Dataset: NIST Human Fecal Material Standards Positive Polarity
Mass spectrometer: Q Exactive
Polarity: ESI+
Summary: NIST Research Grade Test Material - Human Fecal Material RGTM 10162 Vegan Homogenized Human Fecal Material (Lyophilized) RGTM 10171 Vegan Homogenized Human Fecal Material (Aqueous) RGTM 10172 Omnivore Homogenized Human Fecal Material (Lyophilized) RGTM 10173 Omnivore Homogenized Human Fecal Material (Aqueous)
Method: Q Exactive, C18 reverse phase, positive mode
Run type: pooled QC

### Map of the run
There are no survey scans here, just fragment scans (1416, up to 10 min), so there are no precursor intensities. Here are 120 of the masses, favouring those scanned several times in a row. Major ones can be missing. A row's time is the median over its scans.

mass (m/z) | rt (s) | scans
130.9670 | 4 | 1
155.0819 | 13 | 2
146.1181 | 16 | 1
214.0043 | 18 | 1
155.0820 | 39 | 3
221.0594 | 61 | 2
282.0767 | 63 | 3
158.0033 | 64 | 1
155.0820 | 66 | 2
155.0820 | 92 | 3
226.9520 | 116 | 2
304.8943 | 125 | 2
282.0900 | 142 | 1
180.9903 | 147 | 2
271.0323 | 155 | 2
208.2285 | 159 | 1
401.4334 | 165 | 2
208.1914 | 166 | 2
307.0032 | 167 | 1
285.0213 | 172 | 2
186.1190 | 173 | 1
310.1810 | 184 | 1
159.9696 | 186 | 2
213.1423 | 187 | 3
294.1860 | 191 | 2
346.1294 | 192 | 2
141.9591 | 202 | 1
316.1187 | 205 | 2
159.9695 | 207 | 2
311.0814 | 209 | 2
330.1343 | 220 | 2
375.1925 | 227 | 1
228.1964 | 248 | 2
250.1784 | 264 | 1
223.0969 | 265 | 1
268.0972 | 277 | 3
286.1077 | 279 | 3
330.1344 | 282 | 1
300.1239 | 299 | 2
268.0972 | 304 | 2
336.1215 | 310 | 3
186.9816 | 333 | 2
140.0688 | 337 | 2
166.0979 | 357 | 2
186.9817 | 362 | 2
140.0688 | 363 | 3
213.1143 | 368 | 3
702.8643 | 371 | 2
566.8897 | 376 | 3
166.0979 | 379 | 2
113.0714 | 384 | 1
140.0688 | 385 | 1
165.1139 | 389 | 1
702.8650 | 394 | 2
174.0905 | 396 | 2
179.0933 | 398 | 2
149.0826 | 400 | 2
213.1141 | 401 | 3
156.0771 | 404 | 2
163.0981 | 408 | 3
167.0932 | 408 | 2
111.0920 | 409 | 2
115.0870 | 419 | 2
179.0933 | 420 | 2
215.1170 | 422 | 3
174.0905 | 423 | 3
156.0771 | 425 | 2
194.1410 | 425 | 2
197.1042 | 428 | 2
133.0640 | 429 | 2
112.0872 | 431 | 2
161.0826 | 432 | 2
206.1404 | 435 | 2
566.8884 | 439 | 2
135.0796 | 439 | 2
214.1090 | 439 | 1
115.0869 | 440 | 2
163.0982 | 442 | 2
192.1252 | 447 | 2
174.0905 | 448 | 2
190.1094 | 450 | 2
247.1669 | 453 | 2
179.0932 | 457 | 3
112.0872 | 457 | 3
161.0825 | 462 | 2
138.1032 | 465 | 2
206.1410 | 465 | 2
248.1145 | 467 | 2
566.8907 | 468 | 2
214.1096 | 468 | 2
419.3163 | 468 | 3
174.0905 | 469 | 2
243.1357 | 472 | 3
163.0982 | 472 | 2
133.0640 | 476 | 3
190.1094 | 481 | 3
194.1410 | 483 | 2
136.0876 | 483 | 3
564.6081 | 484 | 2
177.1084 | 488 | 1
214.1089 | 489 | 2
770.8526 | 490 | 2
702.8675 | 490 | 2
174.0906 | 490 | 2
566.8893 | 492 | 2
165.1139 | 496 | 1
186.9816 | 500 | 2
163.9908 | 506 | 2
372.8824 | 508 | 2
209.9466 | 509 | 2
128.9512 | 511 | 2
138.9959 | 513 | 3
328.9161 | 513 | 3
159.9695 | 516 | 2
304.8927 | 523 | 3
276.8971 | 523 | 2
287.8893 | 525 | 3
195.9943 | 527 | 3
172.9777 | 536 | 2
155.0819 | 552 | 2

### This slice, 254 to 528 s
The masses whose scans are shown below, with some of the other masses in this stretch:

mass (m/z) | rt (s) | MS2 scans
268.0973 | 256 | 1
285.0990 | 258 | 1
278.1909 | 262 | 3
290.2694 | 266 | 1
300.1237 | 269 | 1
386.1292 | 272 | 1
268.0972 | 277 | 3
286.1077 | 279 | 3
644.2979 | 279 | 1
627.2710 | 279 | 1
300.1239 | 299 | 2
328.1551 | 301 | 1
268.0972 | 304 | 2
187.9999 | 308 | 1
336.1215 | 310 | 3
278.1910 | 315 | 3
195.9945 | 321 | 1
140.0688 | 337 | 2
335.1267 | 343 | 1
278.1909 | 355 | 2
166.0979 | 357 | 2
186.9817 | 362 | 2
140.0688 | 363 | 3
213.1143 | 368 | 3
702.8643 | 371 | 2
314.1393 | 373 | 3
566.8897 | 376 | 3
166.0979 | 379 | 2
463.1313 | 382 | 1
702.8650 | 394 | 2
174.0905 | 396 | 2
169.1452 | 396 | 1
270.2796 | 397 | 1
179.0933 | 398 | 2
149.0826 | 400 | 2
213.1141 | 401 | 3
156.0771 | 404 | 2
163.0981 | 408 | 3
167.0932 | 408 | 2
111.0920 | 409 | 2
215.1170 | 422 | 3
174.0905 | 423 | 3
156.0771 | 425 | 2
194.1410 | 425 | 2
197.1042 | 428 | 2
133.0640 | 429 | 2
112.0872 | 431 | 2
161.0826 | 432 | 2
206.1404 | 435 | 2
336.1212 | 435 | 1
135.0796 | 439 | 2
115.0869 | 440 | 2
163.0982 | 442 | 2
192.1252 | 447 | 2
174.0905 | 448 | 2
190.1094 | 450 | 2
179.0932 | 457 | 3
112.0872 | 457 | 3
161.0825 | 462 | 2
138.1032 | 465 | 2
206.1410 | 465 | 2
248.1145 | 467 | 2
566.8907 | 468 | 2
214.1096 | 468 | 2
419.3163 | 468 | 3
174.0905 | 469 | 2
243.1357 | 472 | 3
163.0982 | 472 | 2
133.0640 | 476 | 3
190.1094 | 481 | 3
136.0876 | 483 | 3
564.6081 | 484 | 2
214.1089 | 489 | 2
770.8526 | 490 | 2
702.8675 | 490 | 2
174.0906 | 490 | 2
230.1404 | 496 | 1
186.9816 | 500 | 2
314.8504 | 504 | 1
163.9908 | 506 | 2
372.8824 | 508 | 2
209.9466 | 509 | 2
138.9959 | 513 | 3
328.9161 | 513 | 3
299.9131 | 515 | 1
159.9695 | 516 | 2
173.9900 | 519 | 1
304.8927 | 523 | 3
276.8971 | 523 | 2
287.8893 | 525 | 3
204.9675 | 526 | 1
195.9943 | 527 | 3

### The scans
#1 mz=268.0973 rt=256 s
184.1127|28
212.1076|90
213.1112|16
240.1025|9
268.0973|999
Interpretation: The ion is C16H14NO3+.
Peak assignments: m/z 184.1127 C13H14N+ | m/z 212.1076 C14H14NO+ | m/z 240.1025 C15H14NO2+ | m/z 268.0973 precursor

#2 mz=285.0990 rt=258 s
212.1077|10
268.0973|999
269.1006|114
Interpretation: Ion formula probably C14H13N4O3+.
Candidates for C14H12N4O3 [M+H]+, with the chance of each: COc1ccc2c(c1)[n+]([O-])nc(Nc1ccccc1)[n+]2[O-] 14% | COc1ccc(Nc2n[n+]([O-])c3ccccc3[n+]2[O-])cc1 5% | other 81%
Peak assignments: m/z 268.0973 C14H12N4O2+•

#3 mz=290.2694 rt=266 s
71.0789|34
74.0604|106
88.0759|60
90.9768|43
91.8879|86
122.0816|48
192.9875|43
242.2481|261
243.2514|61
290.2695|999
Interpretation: Likely formula C16H35NO3 ([M+H]+, ion C16H36NO3+).
Peak assignments: m/z 74.0604 C3H8NO+ | m/z 88.0759 C4H10NO+ | m/z 122.0816 C4H12NO3+ | m/z 242.2481 C15H32NO+ | m/z 290.2695 precursor

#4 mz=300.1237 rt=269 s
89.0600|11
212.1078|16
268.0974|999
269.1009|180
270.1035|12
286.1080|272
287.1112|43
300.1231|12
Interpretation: Likely formula C17H17NO4 ([M+H]+, ion C17H18NO4+).
Candidates for C17H17NO4 [M+H]+, with the chance of each: COC(=O)c1cc2cc3c4c(c2oc1=O)CCCN4CCC3 (in silico) 20% | other 80%
Peak assignments: m/z 268.0974 C16H14NO3+ | m/z 286.1080 C16H16NO4+ | m/z 300.1231 precursor

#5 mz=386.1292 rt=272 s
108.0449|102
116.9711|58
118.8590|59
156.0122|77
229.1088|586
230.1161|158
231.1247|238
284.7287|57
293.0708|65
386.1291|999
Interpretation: Likely formula C18H19N5O3S ([M+H]+, ion C18H20N5O3S+).
Candidates for C18H19N5O3S [M+H]+, with the chance of each: Nc1ccc(S(=O)(=O)Nc2nc3ccccc3nc2N2CCOCC2)cc1 11% | other 89%
Peak assignments: m/z 108.0449 C6H6NO+ | m/z 156.0122 C6H6NO2S+ | m/z 229.1088 C12H13N4O+ | m/z 230.1161 C12H14N4O+• | m/z 231.1247 C12H15N4O+ | m/z 293.0708 C12H13N4O3S+ | m/z 386.1291 precursor

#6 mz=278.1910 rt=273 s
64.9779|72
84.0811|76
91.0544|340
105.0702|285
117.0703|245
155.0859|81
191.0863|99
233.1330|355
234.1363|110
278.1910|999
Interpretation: The ion is C20H24N+.
Peak assignments: m/z 84.0811 C5H10N+ | m/z 91.0544 C7H7+ | m/z 105.0702 C8H9+ | m/z 117.0703 C9H9+ | m/z 155.0859 C12H11+ | m/z 191.0863 C15H11+ | m/z 233.1330 C18H17+ | m/z 278.1910 precursor

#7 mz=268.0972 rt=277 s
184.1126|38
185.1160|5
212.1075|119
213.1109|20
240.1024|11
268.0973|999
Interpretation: The ion is C16H14NO3+.
Peak assignments: m/z 184.1126 C13H14N+ | m/z 212.1075 C14H14NO+ | m/z 240.1024 C15H14NO2+ | m/z 268.0973 precursor

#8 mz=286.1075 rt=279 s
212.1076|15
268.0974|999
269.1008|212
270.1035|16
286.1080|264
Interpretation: [M+H]+ of C16H15NO4, probably Coumarin 343, O=C(O)c1cc2cc3c4c(c2oc1=O)CCCN4CCC3.
Candidates for C16H15NO4 [M+H]+, with the chance of each: Coumarin 343, O=C(O)c1cc2cc3c4c(c2oc1=O)CCCN4CCC3 82% | other 18%
Peak assignments: m/z 268.0974 C16H14NO3+ | m/z 286.1080 precursor

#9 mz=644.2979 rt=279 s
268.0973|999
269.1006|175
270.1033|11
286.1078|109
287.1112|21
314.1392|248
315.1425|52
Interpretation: [2M+NH4]+ of C18H19NO4; best candidate, uncertain: Coumarin 314, CCOC(=O)c1cc2cc3c4c(c2oc1=O)CCCN4CCC3. Another ion of the same compound would help confirm this.
Peak assignments: m/z 268.0973 C16H14NO3+ | m/z 286.1078 C16H16NO4+ | m/z 314.1392 C18H20NO4+

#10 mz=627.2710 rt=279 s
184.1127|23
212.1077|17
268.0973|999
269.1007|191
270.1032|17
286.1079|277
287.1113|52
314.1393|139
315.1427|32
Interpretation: Elutes with scan 9, and together they fit one molecule, C18H19NO4, as [2M+NH4]+ there and [2M+H]+ here. The ion is then C36H39N2O8+.
Peak assignments: m/z 268.0973 C16H14NO3+ | m/z 286.1079 C16H16NO4+ | m/z 314.1393 C18H20NO4+

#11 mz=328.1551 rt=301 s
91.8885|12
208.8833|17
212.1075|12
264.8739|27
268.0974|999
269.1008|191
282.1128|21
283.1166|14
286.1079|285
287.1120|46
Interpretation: Likely formula C19H21NO4 ([M+H]+, ion C19H22NO4+).
Candidates for C19H21NO4 [M+H]+, with the chance of each: CC(C)OC(=O)c1cc2cc3c4c(c2oc1=O)CCCN4CCC3 46% | CCCOC(=O)c1cc2cc3c4c(c2oc1=O)CCCN4CCC3 (in silico) 3% | other 51%
Peak assignments: m/z 268.0974 C16H14NO3+ | m/z 286.1079 C16H16NO4+

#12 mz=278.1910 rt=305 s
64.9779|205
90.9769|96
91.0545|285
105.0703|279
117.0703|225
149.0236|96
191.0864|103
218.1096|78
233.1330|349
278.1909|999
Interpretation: The ion is C20H24N+.
Peak assignments: m/z 91.0545 C7H7+ | m/z 105.0703 C8H9+ | m/z 117.0703 C9H9+ | m/z 191.0864 C15H11+ | m/z 218.1096 C17H14+• | m/z 233.1330 C18H17+ | m/z 278.1909 precursor

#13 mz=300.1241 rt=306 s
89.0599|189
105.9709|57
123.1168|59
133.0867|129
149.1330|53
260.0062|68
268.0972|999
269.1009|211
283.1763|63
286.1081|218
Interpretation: Likely formula C17H17NO4 ([M+H]+, ion C17H18NO4+).
Candidates for C17H17NO4 [M+H]+, with the chance of each: COC(=O)c1cc2cc3c4c(c2oc1=O)CCCN4CCC3 (in silico) 20% | other 80%
Peak assignments: m/z 268.0972 C16H14NO3+ | m/z 286.1081 C16H16NO4+

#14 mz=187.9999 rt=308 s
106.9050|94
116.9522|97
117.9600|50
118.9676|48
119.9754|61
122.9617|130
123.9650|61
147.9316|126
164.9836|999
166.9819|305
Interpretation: Reads as inorganic or metal-containing ion.

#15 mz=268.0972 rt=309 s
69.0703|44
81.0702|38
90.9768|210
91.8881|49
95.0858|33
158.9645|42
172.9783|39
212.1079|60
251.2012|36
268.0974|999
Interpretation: Ion formula probably C16H14NO3+. A better scan would help confirm this.

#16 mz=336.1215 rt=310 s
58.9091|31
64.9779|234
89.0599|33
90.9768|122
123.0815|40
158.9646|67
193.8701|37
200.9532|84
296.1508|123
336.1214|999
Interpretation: The ion is C18H19NNaO4+. Another ion of the same compound would help confirm this.

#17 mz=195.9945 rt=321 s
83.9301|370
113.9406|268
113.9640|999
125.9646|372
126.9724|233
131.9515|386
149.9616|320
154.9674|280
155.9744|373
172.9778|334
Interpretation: Reads as inorganic or metal-containing ion.

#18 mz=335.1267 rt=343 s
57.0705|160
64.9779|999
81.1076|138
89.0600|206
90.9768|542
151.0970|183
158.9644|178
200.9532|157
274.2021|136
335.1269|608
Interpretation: Small ions: 151.0970 C6H15O4+, 89.0600 C4H9O2+, 57.0705 C4H9+.

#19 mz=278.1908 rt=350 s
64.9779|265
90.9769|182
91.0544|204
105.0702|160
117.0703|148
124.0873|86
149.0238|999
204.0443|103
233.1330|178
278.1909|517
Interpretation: The ion is C20H24N+. Much of the strong signal is not assigned to this ion.

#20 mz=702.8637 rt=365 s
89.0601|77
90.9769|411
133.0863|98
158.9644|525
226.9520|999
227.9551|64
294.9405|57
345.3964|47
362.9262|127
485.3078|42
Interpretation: Small ions: 133.0863 C6H13O3+, 89.0601 C4H9O2+.

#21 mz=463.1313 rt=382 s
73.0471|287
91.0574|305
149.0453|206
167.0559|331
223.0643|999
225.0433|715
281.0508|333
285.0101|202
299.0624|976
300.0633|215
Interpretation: C23H25F3N2O5S, [M+H-2H2O]+, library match (level 2). SMILES CC1CN(c2ccc(OC(F)(F)F)cc2)CC(C)N1S(=O)(=O)c1cccc2c1CC(C(=O)O)C2 Isomers are not excluded.
Peak assignments: m/z 91.0574 C4H11S+ | m/z 281.0508 C16H11NO2S+• | m/z 299.0624 C16H9F2N2O2+

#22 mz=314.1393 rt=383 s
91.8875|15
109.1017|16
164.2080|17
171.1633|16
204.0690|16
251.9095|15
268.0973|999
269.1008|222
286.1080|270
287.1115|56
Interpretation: Mass differences fit C2H4 to 286.1080, C2H6O to 268.0973. Ranked ion formulas (unconfirmed): C18H20NO4+ 0.85. If C18H20NO4+: assigned ions: 286.1080 C16H16NO4+, 268.0973 C16H14NO3+.

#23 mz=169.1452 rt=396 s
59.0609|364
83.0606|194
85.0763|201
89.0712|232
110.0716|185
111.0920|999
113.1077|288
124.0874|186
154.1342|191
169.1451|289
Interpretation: The ion is C8H17N4+.
Peak assignments: m/z 59.0609 C2H7N2+ | m/z 83.0606 C4H7N2+ | m/z 85.0763 C4H9N2+ | m/z 110.0716 C5H8N3+ | m/z 111.0920 C6H11N2+ | m/z 113.1077 C6H13N2+ | m/z 124.0874 C6H10N3+ | m/z 169.1451 precursor

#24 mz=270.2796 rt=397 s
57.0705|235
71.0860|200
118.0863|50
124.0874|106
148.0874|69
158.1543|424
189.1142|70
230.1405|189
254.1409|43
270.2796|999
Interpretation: Likely formula C17H35NO ([M+H]+, ion C17H36NO+).
Candidates for C17H35NO [M+H]+, with the chance of each: N-octylnonanamide, CCCCCCCCNC(=O)CCCCCCCC 10% | N,N-bis(2-ethylhexyl)formamide, CCCCC(CC)CN(C=O)CC(CC)CCCC 5% | 7-methyl-N-octyloctanamide, CCCCCCCCNC(=O)CCCCCC(C)C 4% | other 81%
Peak assignments: m/z 57.0705 C4H9+ | m/z 71.0860 C5H11+ | m/z 158.1543 C9H20NO+ | m/z 270.2796 precursor

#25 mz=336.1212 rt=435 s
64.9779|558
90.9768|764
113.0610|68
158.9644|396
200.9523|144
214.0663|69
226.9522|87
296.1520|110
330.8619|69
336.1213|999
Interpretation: The ion is C18H19NNaO4+. Another ion of the same compound would help confirm this. Much of the strong signal is not assigned to this ion.

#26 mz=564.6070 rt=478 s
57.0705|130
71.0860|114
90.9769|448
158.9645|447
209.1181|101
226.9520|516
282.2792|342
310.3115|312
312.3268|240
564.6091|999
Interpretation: Reads as inorganic or metal-containing ion. A better scan would help confirm this.

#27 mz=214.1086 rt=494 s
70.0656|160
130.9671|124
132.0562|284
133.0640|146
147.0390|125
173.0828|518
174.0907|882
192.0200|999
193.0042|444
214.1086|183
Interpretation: Ion formula probably C11H12N5+. A better scan would help confirm this.
Peak assignments: m/z 70.0656 C4H8N+ | m/z 132.0562 C7H6N3+ | m/z 133.0640 C7H7N3+• | m/z 173.0828 C9H9N4+ | m/z 174.0907 C9H10N4+• | m/z 214.1086 precursor

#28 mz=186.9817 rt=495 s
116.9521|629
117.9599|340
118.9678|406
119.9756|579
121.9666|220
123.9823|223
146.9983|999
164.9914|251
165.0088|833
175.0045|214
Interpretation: Reads as inorganic or metal-containing ion. A better scan would help confirm this.

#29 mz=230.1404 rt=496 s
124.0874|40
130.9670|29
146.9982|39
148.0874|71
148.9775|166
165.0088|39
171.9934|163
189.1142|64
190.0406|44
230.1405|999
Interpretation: The ion is C12H16N5+. A better scan would help confirm this.

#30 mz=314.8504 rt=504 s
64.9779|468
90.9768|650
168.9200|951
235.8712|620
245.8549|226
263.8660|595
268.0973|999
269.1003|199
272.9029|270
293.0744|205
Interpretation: Reads as inorganic or metal-containing ion.

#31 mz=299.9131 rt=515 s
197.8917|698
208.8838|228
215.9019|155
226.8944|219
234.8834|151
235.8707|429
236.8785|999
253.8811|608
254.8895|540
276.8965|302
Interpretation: Reads as inorganic or metal-containing ion.

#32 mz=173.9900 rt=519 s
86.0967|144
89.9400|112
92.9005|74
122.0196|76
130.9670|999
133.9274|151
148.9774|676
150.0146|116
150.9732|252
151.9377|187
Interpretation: Reads as inorganic or metal-containing ion.

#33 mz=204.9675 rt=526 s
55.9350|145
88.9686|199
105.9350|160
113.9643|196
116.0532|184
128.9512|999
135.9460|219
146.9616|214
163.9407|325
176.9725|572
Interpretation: Reads as inorganic or metal-containing ion.

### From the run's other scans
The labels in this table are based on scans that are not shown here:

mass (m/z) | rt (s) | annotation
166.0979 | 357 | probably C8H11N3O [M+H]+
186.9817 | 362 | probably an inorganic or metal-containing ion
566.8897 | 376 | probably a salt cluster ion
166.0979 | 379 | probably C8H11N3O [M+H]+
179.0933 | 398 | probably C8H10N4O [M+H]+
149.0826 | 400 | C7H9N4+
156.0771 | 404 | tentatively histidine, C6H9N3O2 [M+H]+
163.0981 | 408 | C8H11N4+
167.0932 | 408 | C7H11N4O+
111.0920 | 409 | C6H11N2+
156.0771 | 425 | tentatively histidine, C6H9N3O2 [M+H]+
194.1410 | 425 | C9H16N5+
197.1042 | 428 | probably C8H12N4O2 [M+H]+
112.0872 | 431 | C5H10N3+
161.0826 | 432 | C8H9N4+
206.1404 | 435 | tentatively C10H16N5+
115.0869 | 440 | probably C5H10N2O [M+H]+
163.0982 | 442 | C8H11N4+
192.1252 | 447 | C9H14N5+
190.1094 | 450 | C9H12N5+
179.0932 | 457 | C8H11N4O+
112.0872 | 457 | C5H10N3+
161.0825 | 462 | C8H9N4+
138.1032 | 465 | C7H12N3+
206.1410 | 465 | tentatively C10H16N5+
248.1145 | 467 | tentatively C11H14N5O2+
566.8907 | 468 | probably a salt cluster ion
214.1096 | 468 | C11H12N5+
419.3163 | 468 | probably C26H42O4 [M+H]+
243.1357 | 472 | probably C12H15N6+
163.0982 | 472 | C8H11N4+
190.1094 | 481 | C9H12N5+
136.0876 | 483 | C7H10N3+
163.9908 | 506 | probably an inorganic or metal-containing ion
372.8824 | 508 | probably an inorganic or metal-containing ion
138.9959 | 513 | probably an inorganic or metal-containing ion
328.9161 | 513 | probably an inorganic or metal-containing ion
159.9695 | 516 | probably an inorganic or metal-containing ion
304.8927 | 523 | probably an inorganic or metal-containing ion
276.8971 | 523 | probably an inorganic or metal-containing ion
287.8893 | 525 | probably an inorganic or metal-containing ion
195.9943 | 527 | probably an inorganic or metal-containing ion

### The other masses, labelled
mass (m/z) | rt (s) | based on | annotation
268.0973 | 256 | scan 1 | C16H14NO3+
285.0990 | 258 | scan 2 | tentatively C14H13N4O3+
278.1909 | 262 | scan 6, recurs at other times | C20H24N+ (perhaps background, or a peak's tail)
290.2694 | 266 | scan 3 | probably C16H35NO3 [M+H]+
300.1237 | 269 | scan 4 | probably C17H17NO4 [M+H]+
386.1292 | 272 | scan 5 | probably C18H19N5O3S [M+H]+
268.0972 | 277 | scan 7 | C16H14NO3+
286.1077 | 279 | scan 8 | likely Coumarin 343, C16H15NO4 [M+H]+, usually a lab contaminant
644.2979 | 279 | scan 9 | tentatively Coumarin 314, C18H19NO4 [2M+NH4]+, usually a lab contaminant
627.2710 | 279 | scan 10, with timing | probably [2M+H]+ of the molecule that gives 644.2979 (tentatively Coumarin 314), usually a lab contaminant
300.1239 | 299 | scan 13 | probably C17H17NO4 [M+H]+
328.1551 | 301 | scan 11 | probably C19H21NO4 [M+H]+
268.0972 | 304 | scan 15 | tentatively C16H14NO3+
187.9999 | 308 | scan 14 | probably an inorganic or metal-containing ion
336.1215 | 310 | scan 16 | probably C18H19NNaO4+
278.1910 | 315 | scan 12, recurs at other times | C20H24N+ (perhaps background, or a peak's tail)
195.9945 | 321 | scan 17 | probably an inorganic or metal-containing ion
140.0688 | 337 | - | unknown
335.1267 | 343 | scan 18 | unknown
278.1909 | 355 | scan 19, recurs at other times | probably C20H24N+ (the spectrum may be mixed) (perhaps background, or a peak's tail)
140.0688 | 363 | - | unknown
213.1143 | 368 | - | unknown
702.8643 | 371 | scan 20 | unknown
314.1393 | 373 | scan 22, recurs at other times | unknown (perhaps background, or a peak's tail)
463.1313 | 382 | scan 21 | putatively CC1CN(c2ccc(OC(F)(F)F)cc2)CC(C)N1S(=O)(=O)c1cccc2c1CC(C(=O)O)C2, C23H25F3N2O5S [M+H-2H2O]+
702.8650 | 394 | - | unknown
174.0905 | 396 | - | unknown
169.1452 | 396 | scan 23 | C8H17N4+
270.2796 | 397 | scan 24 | probably C17H35NO [M+H]+
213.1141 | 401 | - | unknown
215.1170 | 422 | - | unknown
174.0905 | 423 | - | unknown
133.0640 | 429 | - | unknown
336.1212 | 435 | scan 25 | probably C18H19NNaO4+ (the spectrum may be mixed)
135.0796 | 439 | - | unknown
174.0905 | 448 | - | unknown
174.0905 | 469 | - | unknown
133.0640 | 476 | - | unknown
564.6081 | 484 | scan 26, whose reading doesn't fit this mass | unknown
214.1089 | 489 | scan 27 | tentatively C11H12N5+
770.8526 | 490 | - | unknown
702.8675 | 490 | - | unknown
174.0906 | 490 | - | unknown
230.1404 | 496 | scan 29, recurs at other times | probably C12H16N5+ (perhaps background, or a peak's tail)
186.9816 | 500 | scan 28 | probably an inorganic or metal-containing ion
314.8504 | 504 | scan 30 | probably an inorganic or metal-containing ion
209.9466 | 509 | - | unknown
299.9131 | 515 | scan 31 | probably an inorganic or metal-containing ion
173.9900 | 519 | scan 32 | probably an inorganic or metal-containing ion
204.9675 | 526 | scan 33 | probably an inorganic or metal-containing ion

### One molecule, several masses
- At 279 s, 2 masses probably come from one molecule, tentatively Coumarin 314 (C18H19NO4), usually a lab contaminant: 644.2979 [2M+NH4]+ and 627.2710 [2M+H]+.